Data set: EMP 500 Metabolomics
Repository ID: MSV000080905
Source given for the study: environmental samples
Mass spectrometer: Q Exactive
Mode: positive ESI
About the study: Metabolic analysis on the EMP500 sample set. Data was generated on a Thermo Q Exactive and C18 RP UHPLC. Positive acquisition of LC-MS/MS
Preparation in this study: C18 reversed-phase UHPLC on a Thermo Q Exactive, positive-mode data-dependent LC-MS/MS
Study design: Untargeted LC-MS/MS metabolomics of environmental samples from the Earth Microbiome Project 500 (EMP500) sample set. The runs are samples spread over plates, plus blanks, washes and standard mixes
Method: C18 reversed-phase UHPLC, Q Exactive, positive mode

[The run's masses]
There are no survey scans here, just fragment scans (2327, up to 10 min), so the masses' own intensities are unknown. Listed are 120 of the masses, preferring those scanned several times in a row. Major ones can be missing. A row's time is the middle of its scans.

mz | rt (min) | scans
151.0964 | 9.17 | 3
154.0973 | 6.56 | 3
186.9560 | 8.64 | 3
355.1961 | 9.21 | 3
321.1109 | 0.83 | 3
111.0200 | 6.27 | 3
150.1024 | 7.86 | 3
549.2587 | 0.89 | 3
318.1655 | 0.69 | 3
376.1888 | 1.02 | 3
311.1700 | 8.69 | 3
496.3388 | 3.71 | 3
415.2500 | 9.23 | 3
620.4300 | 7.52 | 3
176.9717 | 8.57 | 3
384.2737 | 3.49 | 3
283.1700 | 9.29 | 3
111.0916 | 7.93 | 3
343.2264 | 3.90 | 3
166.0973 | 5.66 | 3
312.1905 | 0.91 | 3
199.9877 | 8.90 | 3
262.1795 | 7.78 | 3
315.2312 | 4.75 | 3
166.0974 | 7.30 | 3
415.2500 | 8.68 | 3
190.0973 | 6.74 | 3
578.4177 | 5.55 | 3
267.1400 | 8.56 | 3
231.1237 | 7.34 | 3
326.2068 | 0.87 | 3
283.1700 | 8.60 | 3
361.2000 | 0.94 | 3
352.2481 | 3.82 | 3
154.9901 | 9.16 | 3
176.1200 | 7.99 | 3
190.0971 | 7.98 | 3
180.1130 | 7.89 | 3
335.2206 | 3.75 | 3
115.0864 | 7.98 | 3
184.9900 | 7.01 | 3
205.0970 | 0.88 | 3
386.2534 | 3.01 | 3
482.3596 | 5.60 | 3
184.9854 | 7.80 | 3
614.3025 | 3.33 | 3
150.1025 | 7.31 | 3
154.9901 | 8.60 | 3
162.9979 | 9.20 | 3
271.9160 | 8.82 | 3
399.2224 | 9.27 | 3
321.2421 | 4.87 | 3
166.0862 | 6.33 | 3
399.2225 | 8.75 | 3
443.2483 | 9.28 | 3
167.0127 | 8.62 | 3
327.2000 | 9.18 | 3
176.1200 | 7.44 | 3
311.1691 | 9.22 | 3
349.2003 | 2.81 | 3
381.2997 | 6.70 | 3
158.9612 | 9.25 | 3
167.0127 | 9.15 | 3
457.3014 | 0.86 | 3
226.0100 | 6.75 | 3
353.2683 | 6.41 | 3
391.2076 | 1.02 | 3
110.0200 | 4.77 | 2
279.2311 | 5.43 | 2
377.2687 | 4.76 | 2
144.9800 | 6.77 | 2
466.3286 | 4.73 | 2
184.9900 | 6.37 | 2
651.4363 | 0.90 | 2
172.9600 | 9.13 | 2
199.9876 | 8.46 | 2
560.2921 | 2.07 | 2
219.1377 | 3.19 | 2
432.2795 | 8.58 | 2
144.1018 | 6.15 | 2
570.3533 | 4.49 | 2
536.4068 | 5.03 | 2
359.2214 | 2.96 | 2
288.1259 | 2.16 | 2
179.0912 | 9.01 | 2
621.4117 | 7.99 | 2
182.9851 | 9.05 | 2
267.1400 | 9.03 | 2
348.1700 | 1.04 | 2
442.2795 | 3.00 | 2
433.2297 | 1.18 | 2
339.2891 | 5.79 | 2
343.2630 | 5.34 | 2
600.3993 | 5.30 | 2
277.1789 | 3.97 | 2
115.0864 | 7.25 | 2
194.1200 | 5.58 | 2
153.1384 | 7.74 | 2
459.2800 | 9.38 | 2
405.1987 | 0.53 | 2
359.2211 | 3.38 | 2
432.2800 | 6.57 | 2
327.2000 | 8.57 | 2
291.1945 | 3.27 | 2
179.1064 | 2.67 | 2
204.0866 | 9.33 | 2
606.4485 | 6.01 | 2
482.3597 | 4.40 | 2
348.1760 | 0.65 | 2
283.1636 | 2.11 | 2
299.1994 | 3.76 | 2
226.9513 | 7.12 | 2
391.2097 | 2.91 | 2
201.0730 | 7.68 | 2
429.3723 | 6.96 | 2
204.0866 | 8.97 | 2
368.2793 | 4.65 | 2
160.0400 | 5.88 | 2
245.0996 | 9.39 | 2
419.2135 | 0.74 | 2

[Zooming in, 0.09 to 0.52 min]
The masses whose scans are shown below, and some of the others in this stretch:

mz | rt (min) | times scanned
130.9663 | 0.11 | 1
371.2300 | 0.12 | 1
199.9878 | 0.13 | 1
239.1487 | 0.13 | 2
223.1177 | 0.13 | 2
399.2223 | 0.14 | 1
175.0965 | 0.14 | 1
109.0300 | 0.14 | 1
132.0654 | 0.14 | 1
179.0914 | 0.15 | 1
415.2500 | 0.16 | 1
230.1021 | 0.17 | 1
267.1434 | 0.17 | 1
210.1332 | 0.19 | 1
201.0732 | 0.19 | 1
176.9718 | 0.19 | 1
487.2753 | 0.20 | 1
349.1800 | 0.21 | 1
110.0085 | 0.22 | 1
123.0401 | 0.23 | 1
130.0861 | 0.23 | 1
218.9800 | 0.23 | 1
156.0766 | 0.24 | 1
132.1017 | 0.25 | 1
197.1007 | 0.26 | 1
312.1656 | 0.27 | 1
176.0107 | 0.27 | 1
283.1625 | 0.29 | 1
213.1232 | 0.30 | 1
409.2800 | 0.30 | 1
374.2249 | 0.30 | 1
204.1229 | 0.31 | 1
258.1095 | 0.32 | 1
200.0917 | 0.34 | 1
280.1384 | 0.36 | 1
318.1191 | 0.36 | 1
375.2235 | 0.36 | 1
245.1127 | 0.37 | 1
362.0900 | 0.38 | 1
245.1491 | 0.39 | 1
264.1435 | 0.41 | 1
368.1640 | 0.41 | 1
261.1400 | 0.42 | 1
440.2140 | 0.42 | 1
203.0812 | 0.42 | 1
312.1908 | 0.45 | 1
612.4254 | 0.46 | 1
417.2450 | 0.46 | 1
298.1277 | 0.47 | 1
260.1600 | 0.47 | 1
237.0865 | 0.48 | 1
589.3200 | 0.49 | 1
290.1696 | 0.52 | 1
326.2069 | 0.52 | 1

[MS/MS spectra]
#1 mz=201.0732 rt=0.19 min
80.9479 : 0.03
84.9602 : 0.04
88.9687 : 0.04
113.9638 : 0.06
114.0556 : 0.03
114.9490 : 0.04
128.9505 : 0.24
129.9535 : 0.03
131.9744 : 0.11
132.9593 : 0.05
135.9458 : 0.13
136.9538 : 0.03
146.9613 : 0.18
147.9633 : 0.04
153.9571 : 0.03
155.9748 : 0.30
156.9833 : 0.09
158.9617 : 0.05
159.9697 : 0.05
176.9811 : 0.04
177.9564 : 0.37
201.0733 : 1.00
Likely inorganic or metal-containing ion.

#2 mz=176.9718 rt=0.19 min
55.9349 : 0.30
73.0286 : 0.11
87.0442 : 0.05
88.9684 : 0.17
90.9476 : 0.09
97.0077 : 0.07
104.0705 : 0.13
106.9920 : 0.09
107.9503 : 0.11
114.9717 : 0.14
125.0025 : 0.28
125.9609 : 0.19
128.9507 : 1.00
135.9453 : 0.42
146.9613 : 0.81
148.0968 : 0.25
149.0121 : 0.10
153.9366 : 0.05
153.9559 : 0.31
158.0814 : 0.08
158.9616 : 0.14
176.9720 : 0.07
Likely inorganic or metal-containing ion.

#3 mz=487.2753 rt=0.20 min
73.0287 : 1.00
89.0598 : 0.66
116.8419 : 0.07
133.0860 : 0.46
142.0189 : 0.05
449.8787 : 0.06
Best ion formula, uncertain: C21H43O12+.
Structure candidates for C21H42O12 [M+H]+, most likely first:
- O=COCCOCCOCCOCCOCCOCCOCCOCCOCCOCCO (in silico) 14%
- none of these 86%
Peak formulas, by exact mass:
- 73.0287 C3H5O2+
- 89.0598 C4H9O2+
- 133.0860 C6H13O3+

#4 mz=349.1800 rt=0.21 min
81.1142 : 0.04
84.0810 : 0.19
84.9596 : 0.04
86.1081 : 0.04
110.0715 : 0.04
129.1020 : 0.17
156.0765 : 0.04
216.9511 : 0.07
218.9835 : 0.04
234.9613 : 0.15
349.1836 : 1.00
By mass alone: 84.0810 C5H10N+. Often a marker: 84.0810 (lysine or pipecolate immonium); isomers are possible.

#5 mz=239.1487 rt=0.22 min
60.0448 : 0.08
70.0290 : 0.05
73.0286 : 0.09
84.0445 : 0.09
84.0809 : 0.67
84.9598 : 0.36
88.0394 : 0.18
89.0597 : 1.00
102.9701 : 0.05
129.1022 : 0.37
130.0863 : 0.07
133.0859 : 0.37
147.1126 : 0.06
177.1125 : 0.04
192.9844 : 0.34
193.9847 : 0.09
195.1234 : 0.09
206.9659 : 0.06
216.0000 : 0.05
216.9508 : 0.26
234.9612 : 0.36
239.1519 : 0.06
By mass alone: 147.1126 C6H15N2O2+, 133.0859 C6H13O3+, 130.0863 C6H12NO2+, 129.1022 C6H13N2O+, 89.0597 C4H9O2+, 88.0394 C3H6NO2+, 84.0809 C5H10N+, 84.0445 C4H6NO+, 60.0448 C2H6NO+. Often a marker: 133.0859 (polyethylene glycol unit), 89.0597 (polyethylene glycol unit), 84.0809 (lysine or pipecolate immonium); isomers are possible.

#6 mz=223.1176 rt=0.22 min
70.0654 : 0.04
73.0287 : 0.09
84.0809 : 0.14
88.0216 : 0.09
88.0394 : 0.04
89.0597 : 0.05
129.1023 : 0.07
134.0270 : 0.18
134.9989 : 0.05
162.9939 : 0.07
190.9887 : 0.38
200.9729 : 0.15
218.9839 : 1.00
By mass alone: 129.1023 C6H13N2O+, 89.0597 C4H9O2+, 84.0809 C5H10N+, 73.0287 C3H5O2+.

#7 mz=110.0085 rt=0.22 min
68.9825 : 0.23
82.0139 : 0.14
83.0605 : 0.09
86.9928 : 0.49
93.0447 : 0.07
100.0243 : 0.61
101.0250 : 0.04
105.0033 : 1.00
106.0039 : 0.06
Reads as magnesium adduct ion (MgC3H4NO2+).

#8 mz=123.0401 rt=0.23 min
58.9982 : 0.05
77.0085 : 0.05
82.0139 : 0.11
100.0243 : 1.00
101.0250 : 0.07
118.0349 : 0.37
Reads as magnesium adduct ion (MgC4H7N2O+).

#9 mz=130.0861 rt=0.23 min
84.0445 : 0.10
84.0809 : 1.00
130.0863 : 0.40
[M+H]+ of C6H11NO2; best candidate, uncertain: Pipecolic acid, O=C(O)C1CCCCN1. Class: Carboxylic acids and derivatives.
Structure candidates for C6H11NO2 [M+H]+, most likely first:
- Pipecolic acid, O=C(O)C1CCCCN1 69%
- none of these 31%
Peak formulas, by exact mass:
- 84.0445 C4H6NO+ (loss of C2H6O)
- 84.0809 C5H10N+ (loss of CH2O2)
- 130.0863 C6H12NO2+ precursor

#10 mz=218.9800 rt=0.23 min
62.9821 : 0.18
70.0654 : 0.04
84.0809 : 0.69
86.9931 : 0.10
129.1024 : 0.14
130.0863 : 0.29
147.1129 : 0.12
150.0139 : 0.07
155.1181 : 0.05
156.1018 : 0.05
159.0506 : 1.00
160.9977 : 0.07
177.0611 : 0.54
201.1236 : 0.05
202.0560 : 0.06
Likely inorganic or metal-containing ion. This scan alone may not settle the call.

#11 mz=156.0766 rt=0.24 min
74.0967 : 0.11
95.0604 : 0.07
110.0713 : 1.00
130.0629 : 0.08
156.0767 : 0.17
Likely histidine, NC(Cc1c[nH]cn1)C(=O)O (C6H9N3O2, [M+H]+). Class: Carboxylic acids and derivatives.
Structure candidates for C6H9N3O2 [M+H]+, most likely first:
- histidine, NC(Cc1c[nH]cn1)C(=O)O 73%
- none of these 27%
Peak formulas, by exact mass:
- 95.0604 C5H7N2+ (loss of CH3NO2)
- 110.0713 C5H8N3+ histidine immonium
- 156.0767 C6H10N3O2+ precursor

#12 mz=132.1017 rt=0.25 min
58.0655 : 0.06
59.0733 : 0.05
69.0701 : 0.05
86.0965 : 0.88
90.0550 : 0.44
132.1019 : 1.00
[M+H]+ of C6H13NO2; a weak lead is Leucine, CC(C)CC(N)C(=O)O or something close to it. Class: Carboxylic acids and derivatives.
Peak formulas, by exact mass:
- 58.0655 C3H8N+ (loss of C3H6O2)
- 69.0701 C5H9+ (loss of CH5NO2)
- 86.0965 C5H12N+ (loss of CH2O2)
- 90.0550 C3H8NO2+ (loss of C3H6)
- 132.1019 C6H14NO2+ precursor

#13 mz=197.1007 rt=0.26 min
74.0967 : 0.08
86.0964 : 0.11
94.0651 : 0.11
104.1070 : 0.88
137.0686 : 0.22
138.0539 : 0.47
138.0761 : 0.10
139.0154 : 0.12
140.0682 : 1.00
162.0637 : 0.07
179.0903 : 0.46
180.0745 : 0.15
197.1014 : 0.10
[M+Na]+ of C6H14N4O2; best candidate, uncertain: Arginine, NC(N)=NCCCC(N)C(=O)O. Class: Carboxylic acids and derivatives.
Structure candidates for C6H14N4O2 [M+Na]+, most likely first:
- Arginine, NC(N)=NCCCC(N)C(=O)O 57%
- none of these 43%
Peak formulas, by exact mass:
- 74.0967 C4H12N+ (loss of C2H2N3NaO2)
- 86.0964 C5H12N+ (loss of CH2N3NaO2)
- 104.1070 C5H14NO+ (loss of CN3NaO)
- 137.0686 C5H10N2NaO+ (loss of CH4N2O)
- 140.0682 C5H11NNaO2+ (loss of CH3N3)
- 179.0903 C6H12N4NaO+ (loss of H2O)
- 180.0745 C6H11N3NaO2+ (loss of NH3)
- 197.1014 C6H14N4NaO2+ precursor

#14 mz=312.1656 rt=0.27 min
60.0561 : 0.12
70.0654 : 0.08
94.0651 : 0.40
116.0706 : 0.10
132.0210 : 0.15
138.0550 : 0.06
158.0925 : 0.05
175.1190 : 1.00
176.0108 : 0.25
By mass alone: 116.0706 C5H10NO2+, 94.0651 C6H8N+, 70.0654 C4H8N+.

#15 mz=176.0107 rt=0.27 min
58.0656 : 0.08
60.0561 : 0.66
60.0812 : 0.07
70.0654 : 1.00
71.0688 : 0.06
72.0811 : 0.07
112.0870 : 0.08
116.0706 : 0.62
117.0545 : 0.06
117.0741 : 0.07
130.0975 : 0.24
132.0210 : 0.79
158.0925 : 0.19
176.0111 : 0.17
Losses from the precursor: CO2 to 132.0210.

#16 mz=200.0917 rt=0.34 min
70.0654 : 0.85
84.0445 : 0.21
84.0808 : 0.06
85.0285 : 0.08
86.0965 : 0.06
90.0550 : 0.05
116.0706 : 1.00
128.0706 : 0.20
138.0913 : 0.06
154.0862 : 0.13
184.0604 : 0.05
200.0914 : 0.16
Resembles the [M+H]+ spectrum of H-thr-pro-oh (CC(O)C(N)C(=O)N1CCCC1C(=O)O, m/z 217.1183); the precursor differs by -H3N. 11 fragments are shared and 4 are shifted. That gives C9H14NO4+. The formula is firmer than the structure.
Peak formulas, by exact mass:
- 70.0654 C4H8N+ (loss of C5H6O4)
- 84.0445 C4H6NO+ (loss of C5H8O3)
- 84.0808 C5H10N+ (loss of C4H4O4)
- 85.0285 C4H5O2+ (loss of C5H9NO2)
- 86.0965 C5H12N+ (loss of C4H2O4)
- 90.0550 C3H8NO2+ (loss of C6H6O2)
- 116.0706 C5H10NO2+ (loss of C4H4O2)
- 128.0706 C6H10NO2+ (loss of C3H4O2)
- 154.0862 C8H12NO2+ (loss of CH2O2)
- 184.0604 C8H10NO4+ (loss of CH4)
- 200.0914 C9H14NO4+ precursor

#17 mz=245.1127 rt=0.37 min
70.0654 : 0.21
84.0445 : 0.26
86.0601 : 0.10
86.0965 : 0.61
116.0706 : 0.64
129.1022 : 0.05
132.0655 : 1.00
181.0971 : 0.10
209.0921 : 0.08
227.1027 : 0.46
Ion C10H17N2O5+, likely [M+H]+ of C10H16N2O5; structure open. Class: Carboxylic acids and derivatives.
Peak formulas, by exact mass:
- 70.0654 C4H8N+ (loss of C6H9NO5)
- 84.0445 C4H6NO+ (loss of C6H11NO4)
- 86.0601 C4H8NO+ (loss of C6H9NO4)
- 86.0965 C5H12N+ (loss of C5H5NO5)
- 116.0706 C5H10NO2+ (loss of C5H7NO3)
- 129.1022 C6H13N2O+ (loss of C4H4O4)
- 132.0655 C5H10NO3+ (loss of C5H7NO2)
- 181.0971 C9H13N2O2+ (loss of CH2O2 + H2O)
- 209.0921 C10H13N2O3+ (loss of 2 H2O)
- 227.1027 C10H15N2O4+ (loss of H2O)

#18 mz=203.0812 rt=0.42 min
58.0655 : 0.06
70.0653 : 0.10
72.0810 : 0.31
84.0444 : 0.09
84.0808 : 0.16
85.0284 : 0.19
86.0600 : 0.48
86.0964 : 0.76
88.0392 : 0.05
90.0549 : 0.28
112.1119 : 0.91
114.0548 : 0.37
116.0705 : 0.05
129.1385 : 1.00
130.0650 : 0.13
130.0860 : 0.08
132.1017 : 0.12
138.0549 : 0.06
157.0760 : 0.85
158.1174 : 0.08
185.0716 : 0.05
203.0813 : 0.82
The ion is C11H11N2O2+.

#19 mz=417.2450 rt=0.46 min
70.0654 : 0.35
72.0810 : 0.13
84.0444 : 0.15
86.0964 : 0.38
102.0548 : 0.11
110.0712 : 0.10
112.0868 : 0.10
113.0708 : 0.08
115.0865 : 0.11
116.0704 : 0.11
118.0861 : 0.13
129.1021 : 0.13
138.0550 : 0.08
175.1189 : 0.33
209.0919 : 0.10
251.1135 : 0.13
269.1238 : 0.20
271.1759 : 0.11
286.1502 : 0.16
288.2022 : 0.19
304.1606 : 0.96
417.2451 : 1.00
Ion C17H33N6O6+, likely [M+H]+ of C17H32N6O6; structure open.
Peak formulas, by exact mass:
- 70.0654 C4H8N+
- 72.0810 C4H10N+
- 84.0444 C4H6NO+
- 86.0964 C5H12N+
- 102.0548 C4H8NO2+
- 110.0712 C5H8N3+
- 112.0868 C5H10N3+
- 113.0708 C5H9N2O+
- 115.0865 C5H11N2O+
- 116.0704 C5H10NO2+
- 118.0861 C5H12NO2+
- 129.1021 C6H13N2O+
- 138.0550 C7H8NO2+
- 175.1189 C6H15N4O2+
- 209.0919 C10H13N2O3+
- 269.1238 C11H17N4O4+ (loss of C6H16N2O2)
- 271.1759 C12H23N4O3+ (loss of C5H10N2O3)
- 286.1502 C11H20N5O4+ (loss of C6H13NO2)
- 288.2022 C12H26N5O3+ (loss of C5H7NO3)
- 304.1606 C11H22N5O5+ (loss of C6H11NO)
- 417.2451 C17H33N6O6+ precursor

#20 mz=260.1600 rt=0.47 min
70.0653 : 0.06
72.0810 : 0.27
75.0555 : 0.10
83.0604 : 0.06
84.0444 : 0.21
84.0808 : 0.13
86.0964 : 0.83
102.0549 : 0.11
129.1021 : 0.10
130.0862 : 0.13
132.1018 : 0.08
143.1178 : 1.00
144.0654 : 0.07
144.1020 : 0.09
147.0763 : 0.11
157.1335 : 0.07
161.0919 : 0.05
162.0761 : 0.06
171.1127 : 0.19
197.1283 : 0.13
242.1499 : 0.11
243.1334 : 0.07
Ion C11H22N3O4+, likely [M+H]+ of C11H21N3O4; structure open. Class: Carboxylic acids and derivatives.
Structure candidates for C11H21N3O4 [M+H]+, most likely first:
- Gln-Ile, CCC(C)C(NC(=O)C(N)CCC(N)=O)C(=O)O 13%
- Gln-Leu, CC(C)CC(NC(=O)C(N)CCC(N)=O)C(=O)O 4%
- none of these 83%
Peak formulas, by exact mass:
- 70.0653 C4H8N+ (loss of C7H14N2O4)
- 72.0810 C4H10N+ (loss of C7H12N2O4)
- 75.0555 C2H7N2O+ (loss of C9H15NO3)
- 83.0604 C4H7N2+ (loss of C7H15NO4)
- 84.0444 C4H6NO+ (loss of C7H16N2O3)
- 84.0808 C5H10N+ (loss of C6H12N2O4)
- 86.0964 C5H12N+ (loss of C6H10N2O4)
- 102.0549 C4H8NO2+ (loss of C7H14N2O2)
- 129.1021 C6H13N2O+ (loss of C5H9NO3)
- 130.0862 C6H12NO2+ (loss of C5H10N2O2)
- 132.1018 C6H14NO2+ (loss of C5H8N2O2)
- 143.1178 C7H15N2O+ (loss of C4H7NO3)
- 144.0654 C6H10NO3+ (loss of C5H12N2O)
- 144.1020 C7H14NO2+ (loss of C4H8N2O2)
- 147.0763 C5H11N2O3+ (loss of C6H11NO)
- 157.1335 C8H17N2O+ (loss of C3H5NO3)
- 161.0919 C6H13N2O3+ (loss of C5H9NO)
- 162.0761 C6H12NO4+ (loss of C5H10N2)
- 171.1127 C8H15N2O2+ (loss of C3H7NO2)
- 197.1283 C10H17N2O2+ (loss of CH5NO2)
- 242.1499 C11H20N3O3+ (loss of H2O)
- 243.1334 C11H19N2O4+ (loss of NH3)

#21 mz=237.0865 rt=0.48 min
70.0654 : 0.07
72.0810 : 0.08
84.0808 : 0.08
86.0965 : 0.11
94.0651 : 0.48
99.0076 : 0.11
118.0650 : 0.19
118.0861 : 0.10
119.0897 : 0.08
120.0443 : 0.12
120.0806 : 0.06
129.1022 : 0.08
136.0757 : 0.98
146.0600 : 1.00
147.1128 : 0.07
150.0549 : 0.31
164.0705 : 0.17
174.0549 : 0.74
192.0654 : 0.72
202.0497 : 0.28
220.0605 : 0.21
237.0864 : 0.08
C11H12N2O4, seen as [M+H]+. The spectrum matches Formylkynurenine, c1cccc(NC=O)c1C(=O)CC(N)C(=O)O (MSI level 2). (Organic oxygen compounds > Organooxygen compounds).
Peak formulas, by exact mass:
- 70.0654 C4H8N+ (loss of C7H5NO4)
- 84.0808 C5H10N+ (loss of C6H3NO4)
- 94.0651 C6H8N+ (loss of C5H5NO4)
- 99.0076 C4H3O3+ (loss of C7H10N2O)
- 118.0650 C8H8N+ (loss of C3H5NO4)
- 120.0443 C7H6NO+ (*c1ccccc1NC=O)
- 136.0757 C8H10NO+ (loss of C3H3NO3)
- 146.0600 C9H8NO+ (loss of C2H5NO3)
- 150.0549 C8H8NO2+ (*C(=O)c1ccccc1NC=O)
- 164.0705 C9H10NO2+ (*CC(=O)c1ccccc1NC=O)
- 174.0549 C10H8NO2+ (loss of CH5NO2)
- 192.0654 C10H10NO3+ (loss of CH3NO)
- 202.0497 C11H8NO3+ (loss of H2O + NH3)
- 220.0605 C11H10NO4+ (loss of NH3)
- 237.0864 C11H13N2O4+ precursor

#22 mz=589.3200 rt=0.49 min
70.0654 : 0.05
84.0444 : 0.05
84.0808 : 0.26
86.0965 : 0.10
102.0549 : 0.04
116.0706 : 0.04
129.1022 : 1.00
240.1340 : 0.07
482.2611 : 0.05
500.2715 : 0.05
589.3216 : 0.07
By mass alone: 86.0965 C5H12N+, 84.0808 C5H10N+, 84.0444 C4H6NO+. Often a marker: 84.0808 (lysine or pipecolate immonium); isomers are possible.

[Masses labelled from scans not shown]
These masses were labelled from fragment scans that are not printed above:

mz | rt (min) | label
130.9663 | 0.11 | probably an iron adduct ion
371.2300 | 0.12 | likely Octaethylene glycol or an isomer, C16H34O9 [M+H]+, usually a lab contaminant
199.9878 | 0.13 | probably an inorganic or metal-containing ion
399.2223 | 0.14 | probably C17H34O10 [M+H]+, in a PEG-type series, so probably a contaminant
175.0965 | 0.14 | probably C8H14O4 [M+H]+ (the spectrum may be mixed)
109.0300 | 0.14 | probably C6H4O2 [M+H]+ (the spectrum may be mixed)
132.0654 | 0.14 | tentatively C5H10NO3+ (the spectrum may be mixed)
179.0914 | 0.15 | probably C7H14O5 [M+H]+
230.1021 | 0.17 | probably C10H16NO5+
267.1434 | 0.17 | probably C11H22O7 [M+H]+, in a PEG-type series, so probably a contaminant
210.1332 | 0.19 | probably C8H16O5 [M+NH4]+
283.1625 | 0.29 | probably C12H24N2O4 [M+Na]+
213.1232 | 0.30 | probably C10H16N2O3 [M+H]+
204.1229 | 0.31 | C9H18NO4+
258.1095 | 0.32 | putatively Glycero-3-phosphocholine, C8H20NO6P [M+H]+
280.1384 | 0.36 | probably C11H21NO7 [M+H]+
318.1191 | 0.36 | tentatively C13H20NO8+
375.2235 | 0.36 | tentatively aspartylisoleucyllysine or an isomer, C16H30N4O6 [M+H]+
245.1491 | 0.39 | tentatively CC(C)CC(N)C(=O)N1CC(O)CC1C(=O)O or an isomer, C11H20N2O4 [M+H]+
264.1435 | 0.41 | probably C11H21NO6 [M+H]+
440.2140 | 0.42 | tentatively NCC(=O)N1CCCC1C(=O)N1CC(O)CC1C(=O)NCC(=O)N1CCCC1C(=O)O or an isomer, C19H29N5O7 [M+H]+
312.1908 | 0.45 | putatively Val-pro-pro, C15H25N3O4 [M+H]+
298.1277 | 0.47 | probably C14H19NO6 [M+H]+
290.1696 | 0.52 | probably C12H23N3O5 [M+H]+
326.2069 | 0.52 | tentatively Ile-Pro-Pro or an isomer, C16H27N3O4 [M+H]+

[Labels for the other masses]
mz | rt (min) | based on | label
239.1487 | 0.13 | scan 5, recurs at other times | not assigned (perhaps background, or a peak's tail)
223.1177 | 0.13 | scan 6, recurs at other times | not assigned (perhaps background, or a peak's tail)
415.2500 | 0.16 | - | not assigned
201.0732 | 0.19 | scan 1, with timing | probably [M+Na]+ of the molecule that gives 179.0914 (C7H14O5)
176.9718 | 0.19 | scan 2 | probably an inorganic or metal-containing ion
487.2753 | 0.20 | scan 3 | tentatively C21H43O12+, in a PEG-type series, so probably a contaminant
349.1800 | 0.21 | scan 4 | not assigned
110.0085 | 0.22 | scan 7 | probably a magnesium adduct ion
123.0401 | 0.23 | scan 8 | probably a magnesium adduct ion
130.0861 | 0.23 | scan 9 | tentatively Pipecolic acid, C6H11NO2 [M+H]+
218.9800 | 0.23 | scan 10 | probably an inorganic or metal-containing ion
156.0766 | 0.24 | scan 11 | likely histidine, C6H9N3O2 [M+H]+
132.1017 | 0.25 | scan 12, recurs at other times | tentatively Leucine or an isomer, C6H13NO2 [M+H]+ (perhaps background, or a peak's tail)
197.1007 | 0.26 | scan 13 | tentatively Arginine, C6H14N4O2 [M+Na]+
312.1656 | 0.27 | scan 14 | not assigned
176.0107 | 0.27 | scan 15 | not assigned
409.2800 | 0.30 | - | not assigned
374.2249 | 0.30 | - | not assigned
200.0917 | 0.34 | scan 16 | C9H14NO4+
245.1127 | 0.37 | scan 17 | probably C10H16N2O5 [M+H]+
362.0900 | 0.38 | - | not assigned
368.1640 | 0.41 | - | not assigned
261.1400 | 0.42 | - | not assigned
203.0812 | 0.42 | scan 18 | probably C11H11N2O2+
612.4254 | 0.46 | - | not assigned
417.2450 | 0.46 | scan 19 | probably C17H32N6O6 [M+H]+
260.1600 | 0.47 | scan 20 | probably C11H21N3O4 [M+H]+
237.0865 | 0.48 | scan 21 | putatively Formylkynurenine, C11H12N2O4 [M+H]+
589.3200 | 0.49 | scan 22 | not assigned

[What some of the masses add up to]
- At 0.15 min, 2 masses probably come from one molecule, C7H14O5: 179.0914 [M+H]+ and 201.0732 [M+Na]+.